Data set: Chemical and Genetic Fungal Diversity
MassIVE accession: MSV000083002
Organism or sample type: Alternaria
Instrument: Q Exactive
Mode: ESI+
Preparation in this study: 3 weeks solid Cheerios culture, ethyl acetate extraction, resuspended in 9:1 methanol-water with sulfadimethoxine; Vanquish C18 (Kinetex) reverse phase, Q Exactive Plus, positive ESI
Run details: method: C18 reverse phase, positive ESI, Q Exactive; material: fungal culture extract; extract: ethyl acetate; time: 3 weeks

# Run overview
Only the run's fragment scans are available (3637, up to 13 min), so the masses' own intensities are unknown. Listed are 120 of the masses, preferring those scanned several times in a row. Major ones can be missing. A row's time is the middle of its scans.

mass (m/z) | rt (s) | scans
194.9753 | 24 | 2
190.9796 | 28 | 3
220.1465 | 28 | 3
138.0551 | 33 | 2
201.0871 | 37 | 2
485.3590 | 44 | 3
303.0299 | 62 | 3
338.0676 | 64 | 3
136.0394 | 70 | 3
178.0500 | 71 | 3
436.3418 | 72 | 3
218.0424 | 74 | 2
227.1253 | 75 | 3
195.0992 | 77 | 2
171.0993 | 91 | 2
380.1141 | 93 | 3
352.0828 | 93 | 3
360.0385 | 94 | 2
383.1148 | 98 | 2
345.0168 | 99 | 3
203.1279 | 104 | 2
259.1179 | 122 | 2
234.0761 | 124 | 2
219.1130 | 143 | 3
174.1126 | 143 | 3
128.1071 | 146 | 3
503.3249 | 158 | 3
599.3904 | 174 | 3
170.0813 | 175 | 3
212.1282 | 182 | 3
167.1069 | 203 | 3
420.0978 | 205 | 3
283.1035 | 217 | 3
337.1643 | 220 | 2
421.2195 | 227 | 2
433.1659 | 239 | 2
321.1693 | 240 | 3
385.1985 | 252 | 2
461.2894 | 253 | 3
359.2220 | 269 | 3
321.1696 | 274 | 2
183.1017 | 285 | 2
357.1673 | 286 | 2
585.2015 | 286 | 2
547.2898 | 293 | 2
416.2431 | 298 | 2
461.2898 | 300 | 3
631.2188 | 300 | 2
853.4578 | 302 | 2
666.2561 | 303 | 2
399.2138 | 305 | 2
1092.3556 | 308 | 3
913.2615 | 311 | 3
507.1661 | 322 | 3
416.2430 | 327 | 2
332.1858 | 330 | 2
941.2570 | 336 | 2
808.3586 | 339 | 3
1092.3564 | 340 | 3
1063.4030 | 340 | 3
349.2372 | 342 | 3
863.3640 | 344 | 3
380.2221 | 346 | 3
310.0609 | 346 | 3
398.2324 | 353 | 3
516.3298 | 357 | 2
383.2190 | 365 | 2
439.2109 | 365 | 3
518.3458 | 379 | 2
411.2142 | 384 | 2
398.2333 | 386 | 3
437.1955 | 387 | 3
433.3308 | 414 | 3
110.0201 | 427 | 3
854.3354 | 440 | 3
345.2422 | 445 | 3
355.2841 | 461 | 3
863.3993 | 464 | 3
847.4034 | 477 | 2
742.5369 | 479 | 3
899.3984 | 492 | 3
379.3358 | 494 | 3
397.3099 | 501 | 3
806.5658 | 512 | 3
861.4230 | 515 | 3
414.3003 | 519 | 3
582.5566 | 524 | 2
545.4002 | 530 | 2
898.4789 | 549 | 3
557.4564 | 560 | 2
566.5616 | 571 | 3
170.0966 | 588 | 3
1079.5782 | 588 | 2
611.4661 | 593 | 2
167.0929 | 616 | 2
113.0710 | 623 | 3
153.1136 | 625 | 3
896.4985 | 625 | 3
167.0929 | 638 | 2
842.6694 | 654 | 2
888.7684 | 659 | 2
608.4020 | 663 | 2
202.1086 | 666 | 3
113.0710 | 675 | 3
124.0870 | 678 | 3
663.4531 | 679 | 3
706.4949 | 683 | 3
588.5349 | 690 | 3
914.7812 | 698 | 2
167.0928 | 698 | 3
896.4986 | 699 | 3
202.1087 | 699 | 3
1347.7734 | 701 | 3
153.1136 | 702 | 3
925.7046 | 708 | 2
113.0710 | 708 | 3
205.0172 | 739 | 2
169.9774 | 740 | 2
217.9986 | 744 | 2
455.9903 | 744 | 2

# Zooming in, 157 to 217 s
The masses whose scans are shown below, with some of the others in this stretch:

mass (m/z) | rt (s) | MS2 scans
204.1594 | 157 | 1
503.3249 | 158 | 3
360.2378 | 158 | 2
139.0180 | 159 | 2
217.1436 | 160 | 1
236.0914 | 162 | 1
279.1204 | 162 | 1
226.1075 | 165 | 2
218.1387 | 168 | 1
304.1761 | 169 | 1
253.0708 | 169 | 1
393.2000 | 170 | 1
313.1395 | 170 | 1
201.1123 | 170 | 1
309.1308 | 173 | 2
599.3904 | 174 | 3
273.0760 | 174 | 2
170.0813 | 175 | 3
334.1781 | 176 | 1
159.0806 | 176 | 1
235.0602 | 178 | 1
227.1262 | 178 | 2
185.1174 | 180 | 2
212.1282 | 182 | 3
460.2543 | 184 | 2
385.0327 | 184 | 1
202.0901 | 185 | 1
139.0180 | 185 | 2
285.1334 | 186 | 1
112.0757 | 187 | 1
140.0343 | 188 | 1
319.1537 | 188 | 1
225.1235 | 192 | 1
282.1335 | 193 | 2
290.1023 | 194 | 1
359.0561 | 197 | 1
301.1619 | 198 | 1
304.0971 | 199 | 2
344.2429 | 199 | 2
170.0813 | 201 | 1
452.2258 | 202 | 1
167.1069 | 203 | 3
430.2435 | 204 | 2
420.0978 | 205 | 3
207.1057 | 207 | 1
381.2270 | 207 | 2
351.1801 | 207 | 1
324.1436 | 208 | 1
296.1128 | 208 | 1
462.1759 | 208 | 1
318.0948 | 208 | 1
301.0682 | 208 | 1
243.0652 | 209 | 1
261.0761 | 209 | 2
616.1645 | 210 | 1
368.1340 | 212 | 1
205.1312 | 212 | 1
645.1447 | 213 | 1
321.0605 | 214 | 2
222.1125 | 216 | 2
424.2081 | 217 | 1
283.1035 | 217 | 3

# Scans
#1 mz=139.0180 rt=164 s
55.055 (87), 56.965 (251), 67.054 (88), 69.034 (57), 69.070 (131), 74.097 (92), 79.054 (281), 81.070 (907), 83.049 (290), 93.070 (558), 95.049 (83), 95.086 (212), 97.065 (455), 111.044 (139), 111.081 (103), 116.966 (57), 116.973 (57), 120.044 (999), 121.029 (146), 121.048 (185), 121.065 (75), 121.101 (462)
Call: Fragments with one fitting formula: 55.055 C4H7+. No formula scored well. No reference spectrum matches.

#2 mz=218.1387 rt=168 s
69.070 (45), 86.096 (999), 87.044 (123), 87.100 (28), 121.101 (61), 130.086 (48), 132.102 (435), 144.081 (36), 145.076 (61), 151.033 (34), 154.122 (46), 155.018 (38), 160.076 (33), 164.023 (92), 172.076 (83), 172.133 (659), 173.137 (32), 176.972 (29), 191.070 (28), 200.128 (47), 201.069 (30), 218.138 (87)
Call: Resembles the [M+H]+ spectrum of 3-hydroxybutyroyl 2-aminopentanoic acid (CCCC(NC(=O)CC(C)O)C(=O)O, m/z 204.1230); the precursor differs by +CH2. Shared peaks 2, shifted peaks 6. Formula C10H19NO4, [M+H]+. Likely change: one more CH2 (methylated form or homolog). The scaffold is a hypothesis.
Annotated peaks:
  86.096 C5H12N+
  87.044 C4H7O2+
  130.086 C6H12NO2+
  132.102 C6H14NO2+
  154.122 C9H16NO+
  172.133 C9H18NO2+
  200.128 C10H18NO3+
  218.138 precursor

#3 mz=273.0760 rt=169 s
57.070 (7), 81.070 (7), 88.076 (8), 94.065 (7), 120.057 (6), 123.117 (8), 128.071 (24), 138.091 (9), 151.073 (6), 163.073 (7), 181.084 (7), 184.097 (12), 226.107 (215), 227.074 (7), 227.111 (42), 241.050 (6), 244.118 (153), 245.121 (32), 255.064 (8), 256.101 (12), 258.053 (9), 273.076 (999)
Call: Tentative composition C15H13O5+. This scan alone may not settle the call.

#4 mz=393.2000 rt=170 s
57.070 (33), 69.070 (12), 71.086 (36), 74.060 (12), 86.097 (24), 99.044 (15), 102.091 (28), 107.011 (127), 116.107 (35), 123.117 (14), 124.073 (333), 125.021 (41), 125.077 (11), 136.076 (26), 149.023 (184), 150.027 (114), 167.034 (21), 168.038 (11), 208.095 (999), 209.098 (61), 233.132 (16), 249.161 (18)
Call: Tentative composition C18H30N2NaO6+.
Annotated peaks:
  107.011 C4H4NaO2+
  124.073 C5H11NNaO+
  125.021 C4H6NaO3+
  149.023 C8H5O3+
  208.095 C9H15NNaO3+

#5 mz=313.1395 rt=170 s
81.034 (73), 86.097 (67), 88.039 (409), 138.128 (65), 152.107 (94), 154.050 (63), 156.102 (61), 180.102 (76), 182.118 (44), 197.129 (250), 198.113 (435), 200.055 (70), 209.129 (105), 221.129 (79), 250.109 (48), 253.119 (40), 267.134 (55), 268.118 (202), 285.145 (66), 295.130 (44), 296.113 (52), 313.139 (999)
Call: Ion formula C14H21N2O6+; adduct and structure open.
Annotated peaks:
  81.034 C5H5O+
  86.097 C5H12N+
  88.039 C3H6NO2+
  138.128 C9H16N+
  152.107 C9H14NO+
  154.050 C7H8NO3+
  156.102 C8H14NO2+
  180.102 C10H14NO2+
  182.118 C10H16NO2+
  197.129 C10H17N2O2+
  198.113 C10H16NO3+
  200.055 C8H10NO5+
  209.129 C11H17N2O2+
  221.129 C12H17N2O2+
  253.119 C12H17N2O4+
  267.134 C13H19N2O4+
  268.118 C13H18NO5+
  285.145 C13H21N2O5+
  295.130 C14H19N2O5+
  296.113 C14H18NO6+
  313.139 precursor

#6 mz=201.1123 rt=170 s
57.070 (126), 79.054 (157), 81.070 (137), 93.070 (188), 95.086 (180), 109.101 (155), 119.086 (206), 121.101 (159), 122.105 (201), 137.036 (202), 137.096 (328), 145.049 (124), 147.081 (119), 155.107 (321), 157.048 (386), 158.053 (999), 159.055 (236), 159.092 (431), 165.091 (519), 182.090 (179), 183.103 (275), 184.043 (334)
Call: Likely formula C10H16O4 ([M+H]+, ion C10H17O4+).

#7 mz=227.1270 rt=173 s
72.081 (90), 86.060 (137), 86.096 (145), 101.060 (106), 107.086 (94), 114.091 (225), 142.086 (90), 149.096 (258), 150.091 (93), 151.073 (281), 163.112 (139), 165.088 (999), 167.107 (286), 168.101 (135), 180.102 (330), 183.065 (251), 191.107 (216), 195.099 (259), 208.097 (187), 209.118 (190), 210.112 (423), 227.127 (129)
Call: Neutral losses: H2O to 209.118, 2 H2O to 191.107, C2H4O2 to 167.107, CH2O2 + H2O to 163.112. Fragments with one fitting formula: 163.112 C11H15O+, 149.096 C10H13O+, 107.086 C8H11+, 101.060 C5H9O2+, 86.096 C5H12N+, 72.081 C4H10N+. No formula scored well. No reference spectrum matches.

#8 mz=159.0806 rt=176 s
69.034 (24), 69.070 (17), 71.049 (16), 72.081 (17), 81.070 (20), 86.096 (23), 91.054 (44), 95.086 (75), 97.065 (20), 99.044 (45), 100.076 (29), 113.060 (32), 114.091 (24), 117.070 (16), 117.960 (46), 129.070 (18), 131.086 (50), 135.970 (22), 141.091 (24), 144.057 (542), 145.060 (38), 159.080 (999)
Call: Likely formula C11H10O ([M+H]+, ion C11H11O+).
Candidates for C11H10O [M+H]+, with the chance of each:
  2-methoxynaphthalene, COc1ccc2ccccc2c1 (6%)
  1-methoxynaphthalene, COc1cccc2ccccc12 (6%)
  other (88%)
Annotated peaks:
  69.034 C4H5O+
  91.054 C7H7+
  131.086 C10H11+
  144.057 C10H8O+•
  159.080 precursor

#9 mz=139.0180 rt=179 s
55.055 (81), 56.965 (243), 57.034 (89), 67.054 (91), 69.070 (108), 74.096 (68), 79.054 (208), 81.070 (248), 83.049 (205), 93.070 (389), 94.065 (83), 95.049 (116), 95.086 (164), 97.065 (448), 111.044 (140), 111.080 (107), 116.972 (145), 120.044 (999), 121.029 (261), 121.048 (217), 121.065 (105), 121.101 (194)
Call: Fragments with one fitting formula: 55.055 C4H7+. No formula scored well. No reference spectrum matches.

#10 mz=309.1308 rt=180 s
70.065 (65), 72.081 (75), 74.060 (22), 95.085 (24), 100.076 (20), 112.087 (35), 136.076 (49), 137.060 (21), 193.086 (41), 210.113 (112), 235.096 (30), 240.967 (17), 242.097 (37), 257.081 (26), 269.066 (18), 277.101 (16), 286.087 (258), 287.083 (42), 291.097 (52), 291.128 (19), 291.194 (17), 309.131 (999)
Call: Fragments with one fitting formula: 136.076 C8H10NO+, 112.087 C5H10N3+, 100.076 C5H10NO+, 95.085 C7H11+, 74.060 C3H8NO+, 72.081 C4H10N+, 70.065 C4H8N+. Possible markers: 136.076 (tyrosine immonium), 70.065 (proline immonium). No formula scored well. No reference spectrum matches.

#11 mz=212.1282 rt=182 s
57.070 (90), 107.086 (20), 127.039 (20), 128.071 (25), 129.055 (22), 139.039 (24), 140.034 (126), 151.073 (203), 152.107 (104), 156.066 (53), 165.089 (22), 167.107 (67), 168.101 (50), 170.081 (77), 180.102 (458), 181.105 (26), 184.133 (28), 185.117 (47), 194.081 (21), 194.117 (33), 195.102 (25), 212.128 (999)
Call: Likely formula C11H17NO3 ([M+H]+, ion C11H18NO3+).
Annotated peaks:
  57.070 C4H9+
  107.086 C8H11+
  127.039 C6H7O3+
  128.071 C6H10NO2+
  129.055 C6H9O3+
  139.039 C7H7O3+
  140.034 C6H6NO3+
  152.107 C9H14NO+
  156.066 C7H10NO3+
  167.107 C10H15O2+
  168.101 C9H14NO2+
  170.081 C8H12NO3+
  180.102 C10H14NO2+
  184.133 C10H18NO2+
  185.117 C10H17O3+
  194.117 C11H16NO2+
  195.102 C11H15O3+
  212.128 precursor

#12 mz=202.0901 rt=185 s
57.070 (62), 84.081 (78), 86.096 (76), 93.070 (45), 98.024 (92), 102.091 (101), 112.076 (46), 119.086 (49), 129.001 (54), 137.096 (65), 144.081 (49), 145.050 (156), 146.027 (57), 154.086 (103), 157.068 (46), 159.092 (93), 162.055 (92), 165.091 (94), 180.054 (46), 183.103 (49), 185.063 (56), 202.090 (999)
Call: Tentative composition C9H16NO2S+. May be an in-source fragment.
Annotated peaks:
  57.070 C4H9+
  84.081 C5H10N+
  86.096 C5H12N+
  93.070 C7H9+
  98.024 C4H4NO2+
  102.091 C5H12NO+
  112.076 C6H10NO+
  119.086 C9H11+
  129.001 C5H5O2S+
  137.096 C9H13O+
  146.027 C5H8NO2S+
  154.086 C8H12NO2+
  157.068 C8H13OS+
  185.063 C9H13O2S+
  202.090 precursor

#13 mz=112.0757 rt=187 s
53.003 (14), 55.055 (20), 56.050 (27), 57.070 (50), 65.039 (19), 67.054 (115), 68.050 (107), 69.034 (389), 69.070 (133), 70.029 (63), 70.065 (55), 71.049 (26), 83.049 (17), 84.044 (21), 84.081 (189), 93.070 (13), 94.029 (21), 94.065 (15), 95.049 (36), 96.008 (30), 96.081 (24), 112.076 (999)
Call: Ion formula C6H10NO+; adduct and structure open.
Annotated peaks:
  55.055 C4H7+
  56.050 C3H6N+
  57.070 C4H9+
  65.039 C5H5+
  67.054 C5H7+
  68.050 C4H6N+
  69.034 C4H5O+
  69.070 C5H9+
  70.029 C3H4NO+
  70.065 C4H8N+
  71.049 C4H7O+
  83.049 C5H7O+
  84.044 C4H6NO+
  84.081 C5H10N+
  95.049 C6H7O+
  112.076 precursor

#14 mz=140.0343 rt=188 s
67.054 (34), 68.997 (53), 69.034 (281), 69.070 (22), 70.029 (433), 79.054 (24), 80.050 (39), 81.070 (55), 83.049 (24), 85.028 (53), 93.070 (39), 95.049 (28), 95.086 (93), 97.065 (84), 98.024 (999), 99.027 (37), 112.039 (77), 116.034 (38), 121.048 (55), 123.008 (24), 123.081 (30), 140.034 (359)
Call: Ion formula C6H6NO3+; adduct and structure open.
Annotated peaks:
  68.997 C3HO2+
  69.034 C4H5O+
  70.029 C3H4NO+
  85.028 C4H5O2+
  98.024 C4H4NO2+
  112.039 C5H6NO2+
  140.034 precursor

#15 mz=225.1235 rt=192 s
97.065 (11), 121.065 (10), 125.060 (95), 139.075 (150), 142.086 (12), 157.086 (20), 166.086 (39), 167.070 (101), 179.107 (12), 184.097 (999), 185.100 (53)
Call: Tentative composition C11H17N2O3+.
Annotated peaks:
  125.060 C7H9O2+
  139.075 C8H11O2+
  167.070 C9H11O3+
  184.097 C9H14NO3+

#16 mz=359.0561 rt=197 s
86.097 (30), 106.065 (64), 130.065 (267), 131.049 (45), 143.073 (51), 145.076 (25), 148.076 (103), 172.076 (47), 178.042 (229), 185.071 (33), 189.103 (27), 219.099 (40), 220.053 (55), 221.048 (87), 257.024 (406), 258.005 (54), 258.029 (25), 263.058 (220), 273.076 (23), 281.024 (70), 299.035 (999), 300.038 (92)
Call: Likely formula C15H16Cl2N2O4 ([M+H]+, ion C15H17Cl2N2O4+).
Annotated peaks:
  106.065 C7H8N+
  130.065 C9H8N+
  131.049 C9H7O+
  148.076 C9H10NO+
  172.076 C11H10NO+
  178.042 C10H9ClN+
  220.053 C12H11ClNO+
  221.048 C11H10ClN2O+
  257.024 C11H11Cl2N2O+
  263.058 C13H12ClN2O2+
  281.024 C13H11Cl2N2O+
  299.035 C13H13Cl2N2O2+

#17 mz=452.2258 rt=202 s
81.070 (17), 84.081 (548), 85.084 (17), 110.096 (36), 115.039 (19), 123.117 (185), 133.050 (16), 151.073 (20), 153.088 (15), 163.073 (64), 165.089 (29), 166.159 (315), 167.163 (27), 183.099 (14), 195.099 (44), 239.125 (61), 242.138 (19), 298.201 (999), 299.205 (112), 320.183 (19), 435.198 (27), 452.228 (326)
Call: [M+Na]+ of C21H35NO8; best candidate, uncertain: COC(=O)CCC(=O)OCCN1C(C)(C)CC(OC(=O)CCC(=O)OC)CC1(C)C.
Candidates for C21H35NO8 [M+Na]+, with the chance of each:
  COC(=O)CCC(=O)OCCN1C(C)(C)CC(OC(=O)CCC(=O)OC)CC1(C)C (52%)
  other (48%)
Annotated peaks:
  84.081 C5H10N+
  123.117 C9H15+
  163.073 C8H12NaO2+
  166.159 C11H20N+
  195.099 C9H16NaO3+
  239.125 C11H20NaO4+
  298.201 C16H28NO4+
  452.228 precursor

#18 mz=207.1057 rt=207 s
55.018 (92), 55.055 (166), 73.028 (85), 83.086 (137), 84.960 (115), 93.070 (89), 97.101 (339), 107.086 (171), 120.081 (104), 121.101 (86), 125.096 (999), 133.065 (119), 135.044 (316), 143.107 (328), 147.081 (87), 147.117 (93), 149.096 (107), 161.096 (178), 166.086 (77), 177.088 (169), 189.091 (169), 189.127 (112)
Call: Fragments with one fitting formula: 147.117 C11H15+, 143.107 C8H15O2+, 97.101 C7H13+, 83.086 C6H11+, 73.028 C3H5O2+, 55.055 C4H7+. Ranked ion formulas (unconfirmed): C9H19O3S+, score 0.10. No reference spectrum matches.

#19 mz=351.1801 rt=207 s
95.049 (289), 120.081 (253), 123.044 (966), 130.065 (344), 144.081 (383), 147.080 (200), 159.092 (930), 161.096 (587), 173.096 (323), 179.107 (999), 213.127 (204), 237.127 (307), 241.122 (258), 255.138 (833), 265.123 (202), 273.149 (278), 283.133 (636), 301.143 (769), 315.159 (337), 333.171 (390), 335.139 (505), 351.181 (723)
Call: Neutral losses: 2 H2O to 315.159. Fragments with one fitting formula: 159.092 C10H11N2+, 144.081 C10H10N+, 130.065 C9H8N+, 123.044 C7H7O2+, 120.081 C8H10N+, 95.049 C6H7O+. Possible markers: 159.092 (tryptophan immonium), 130.065 (indole methylene), 120.081 (phenylalanine immonium). Ranked ion formulas (unconfirmed): C12H27N6O4S+, score 0.18. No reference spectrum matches.

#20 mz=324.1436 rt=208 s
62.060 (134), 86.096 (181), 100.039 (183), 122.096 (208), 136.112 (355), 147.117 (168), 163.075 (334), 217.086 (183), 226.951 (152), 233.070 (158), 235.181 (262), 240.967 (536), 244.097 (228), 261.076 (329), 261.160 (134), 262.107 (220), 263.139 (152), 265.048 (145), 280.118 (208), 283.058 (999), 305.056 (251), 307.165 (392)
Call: Likely metal adduct ion.

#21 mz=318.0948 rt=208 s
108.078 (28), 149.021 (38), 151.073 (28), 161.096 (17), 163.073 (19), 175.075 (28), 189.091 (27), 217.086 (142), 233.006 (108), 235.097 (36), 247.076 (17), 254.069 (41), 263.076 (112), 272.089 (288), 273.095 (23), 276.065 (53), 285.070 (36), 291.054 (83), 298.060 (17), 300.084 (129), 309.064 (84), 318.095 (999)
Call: Likely formula C14H17NO6 ([M+Na]+, ion C14H17NNaO6+).
Annotated peaks:
  108.078 C5H11NNa+
  149.021 C6H6NaO3+
  151.073 C7H12NaO2+
  161.096 C11H13O+
  163.073 C8H12NaO2+
  175.075 C11H11O2+
  189.091 C12H13O2+
  217.086 C13H13O3+
  233.006 C9H6NaO6+
  235.097 C13H15O4+
  263.076 C11H14NNaO5+•
  272.089 C13H15NNaO4+
  300.084 C14H15NNaO5+
  318.095 precursor

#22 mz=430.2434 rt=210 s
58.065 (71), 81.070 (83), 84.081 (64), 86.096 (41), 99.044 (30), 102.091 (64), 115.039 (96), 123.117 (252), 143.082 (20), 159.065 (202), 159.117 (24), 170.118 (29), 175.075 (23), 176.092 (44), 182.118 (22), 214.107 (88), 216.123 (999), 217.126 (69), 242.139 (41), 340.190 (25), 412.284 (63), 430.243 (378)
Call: Appears at about the same time as scan 17, and the two masses fit one molecule, C21H35NO8, as [M+Na]+ there and [M+H]+ here. [M+H]+ of C21H35NO8, probably COC(=O)CCC(=O)OCCN1C(C)(C)CC(OC(=O)CCC(=O)OC)CC1(C)C.
Candidates for C21H35NO8 [M+H]+, with the chance of each:
  COC(=O)CCC(=O)OCCN1C(C)(C)CC(OC(=O)CCC(=O)OC)CC1(C)C (76%)
  other (24%)
Annotated peaks:
  58.065 C3H8N+
  81.070 C6H9+
  84.081 C5H10N+ tetrahydropyridinium (piperidine type)
  86.096 C5H12N+
  102.091 C5H12NO+
  115.039 C5H7O3+ (*C(=O)CCC(=O)OC)
  123.117 C9H15+
  159.065 C7H11O4+ (*CCOC(=O)CCC(=O)OC)
  176.092 C7H14NO4+
  214.107 C10H16NO4+
  216.123 C10H18NO4+
  242.139 C12H20NO4+
  430.243 precursor

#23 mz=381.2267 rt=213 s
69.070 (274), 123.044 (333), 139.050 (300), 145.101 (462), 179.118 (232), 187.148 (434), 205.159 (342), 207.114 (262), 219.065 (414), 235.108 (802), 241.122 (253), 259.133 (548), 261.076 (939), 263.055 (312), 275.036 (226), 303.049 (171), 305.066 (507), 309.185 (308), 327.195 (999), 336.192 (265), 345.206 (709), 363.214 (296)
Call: Neutral losses: 2 H2O to 345.206, 3 H2O to 327.195. Fragments with one fitting formula: 145.101 C11H13+, 139.050 C6H7N2O2+, 123.044 C7H7O2+, 69.070 C5H9+. No formula scored well. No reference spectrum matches.

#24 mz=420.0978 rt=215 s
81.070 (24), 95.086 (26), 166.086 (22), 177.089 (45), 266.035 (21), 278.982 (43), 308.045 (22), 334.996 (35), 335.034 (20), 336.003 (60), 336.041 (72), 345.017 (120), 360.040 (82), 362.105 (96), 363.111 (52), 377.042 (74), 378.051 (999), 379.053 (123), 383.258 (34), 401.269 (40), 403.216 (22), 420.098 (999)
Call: Reads as iron adduct ion (FeC18H24N2O6+).

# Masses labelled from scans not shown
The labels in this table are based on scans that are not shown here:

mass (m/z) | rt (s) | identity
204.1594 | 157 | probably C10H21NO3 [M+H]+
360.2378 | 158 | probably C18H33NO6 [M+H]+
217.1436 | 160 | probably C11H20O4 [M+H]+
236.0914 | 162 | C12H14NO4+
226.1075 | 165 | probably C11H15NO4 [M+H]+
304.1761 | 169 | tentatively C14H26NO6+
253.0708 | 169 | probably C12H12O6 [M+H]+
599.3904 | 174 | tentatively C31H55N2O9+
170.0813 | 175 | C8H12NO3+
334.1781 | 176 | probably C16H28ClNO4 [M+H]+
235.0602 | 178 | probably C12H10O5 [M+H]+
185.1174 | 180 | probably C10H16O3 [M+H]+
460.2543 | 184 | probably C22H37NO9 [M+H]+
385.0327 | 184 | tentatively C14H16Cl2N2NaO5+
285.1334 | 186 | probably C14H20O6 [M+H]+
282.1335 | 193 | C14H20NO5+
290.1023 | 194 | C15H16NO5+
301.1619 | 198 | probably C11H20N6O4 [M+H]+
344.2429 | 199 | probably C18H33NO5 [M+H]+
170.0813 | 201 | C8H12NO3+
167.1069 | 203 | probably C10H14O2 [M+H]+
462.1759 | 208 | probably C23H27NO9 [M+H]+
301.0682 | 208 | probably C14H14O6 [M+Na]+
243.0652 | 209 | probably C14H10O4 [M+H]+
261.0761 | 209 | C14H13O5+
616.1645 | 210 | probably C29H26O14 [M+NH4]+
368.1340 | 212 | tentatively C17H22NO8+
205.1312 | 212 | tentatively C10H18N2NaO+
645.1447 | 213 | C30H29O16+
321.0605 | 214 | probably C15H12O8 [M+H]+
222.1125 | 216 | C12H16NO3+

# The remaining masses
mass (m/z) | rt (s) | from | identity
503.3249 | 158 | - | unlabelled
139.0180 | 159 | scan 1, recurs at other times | unlabelled (perhaps background, or a peak's tail)
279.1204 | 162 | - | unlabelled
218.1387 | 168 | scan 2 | probably C10H19NO4 [M+H]+
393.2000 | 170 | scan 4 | tentatively C18H30N2NaO6+
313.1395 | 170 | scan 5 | C14H21N2O6+
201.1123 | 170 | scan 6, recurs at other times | probably C10H16O4 [M+H]+ (perhaps background, or a peak's tail)
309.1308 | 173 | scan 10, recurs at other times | unlabelled (perhaps background, or a peak's tail)
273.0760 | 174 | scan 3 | tentatively C15H13O5+
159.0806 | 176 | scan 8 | probably C11H10O [M+H]+
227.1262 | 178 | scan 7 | unlabelled
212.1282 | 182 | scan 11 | probably C11H17NO3 [M+H]+
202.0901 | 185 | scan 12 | tentatively C9H16NO2S+
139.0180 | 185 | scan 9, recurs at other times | unlabelled (perhaps background, or a peak's tail)
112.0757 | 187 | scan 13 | C6H10NO+
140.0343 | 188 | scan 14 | C6H6NO3+
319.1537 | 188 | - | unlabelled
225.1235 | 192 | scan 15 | tentatively C11H17N2O3+
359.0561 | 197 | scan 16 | probably C15H16Cl2N2O4 [M+H]+
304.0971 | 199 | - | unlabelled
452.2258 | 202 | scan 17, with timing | probably [M+Na]+ of the molecule that gives 430.2435 (C21H35NO8), usually a lab contaminant
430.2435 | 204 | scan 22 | likely COC(=O)CCC(=O)OCCN1C(C)(C)CC(OC(=O)CCC(=O)OC)CC1(C)C, C21H35NO8 [M+H]+, usually a lab contaminant
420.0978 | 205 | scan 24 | probably an iron adduct ion
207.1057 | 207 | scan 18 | unlabelled
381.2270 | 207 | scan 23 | unlabelled
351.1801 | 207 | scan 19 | unlabelled
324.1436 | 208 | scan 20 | probably a metal adduct ion
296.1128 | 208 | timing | probably [M+H]+ of the molecule that gives 318.0948 (C14H17NO6)
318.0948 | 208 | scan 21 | probably C14H17NO6 [M+Na]+
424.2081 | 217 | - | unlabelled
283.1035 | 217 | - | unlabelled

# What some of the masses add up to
- At 204 s, 2 masses probably come from one molecule, likely COC(=O)CCC(=O)OCCN1C(C)(C)CC(OC(=O)CCC(=O)OC)CC1(C)C (C21H35NO8), usually a lab contaminant: 430.2435 [M+H]+ and 452.2258 [M+Na]+.
- At 208 s, 2 masses probably come from one molecule, C14H17NO6: 318.0948 [M+Na]+ and 296.1128 [M+H]+.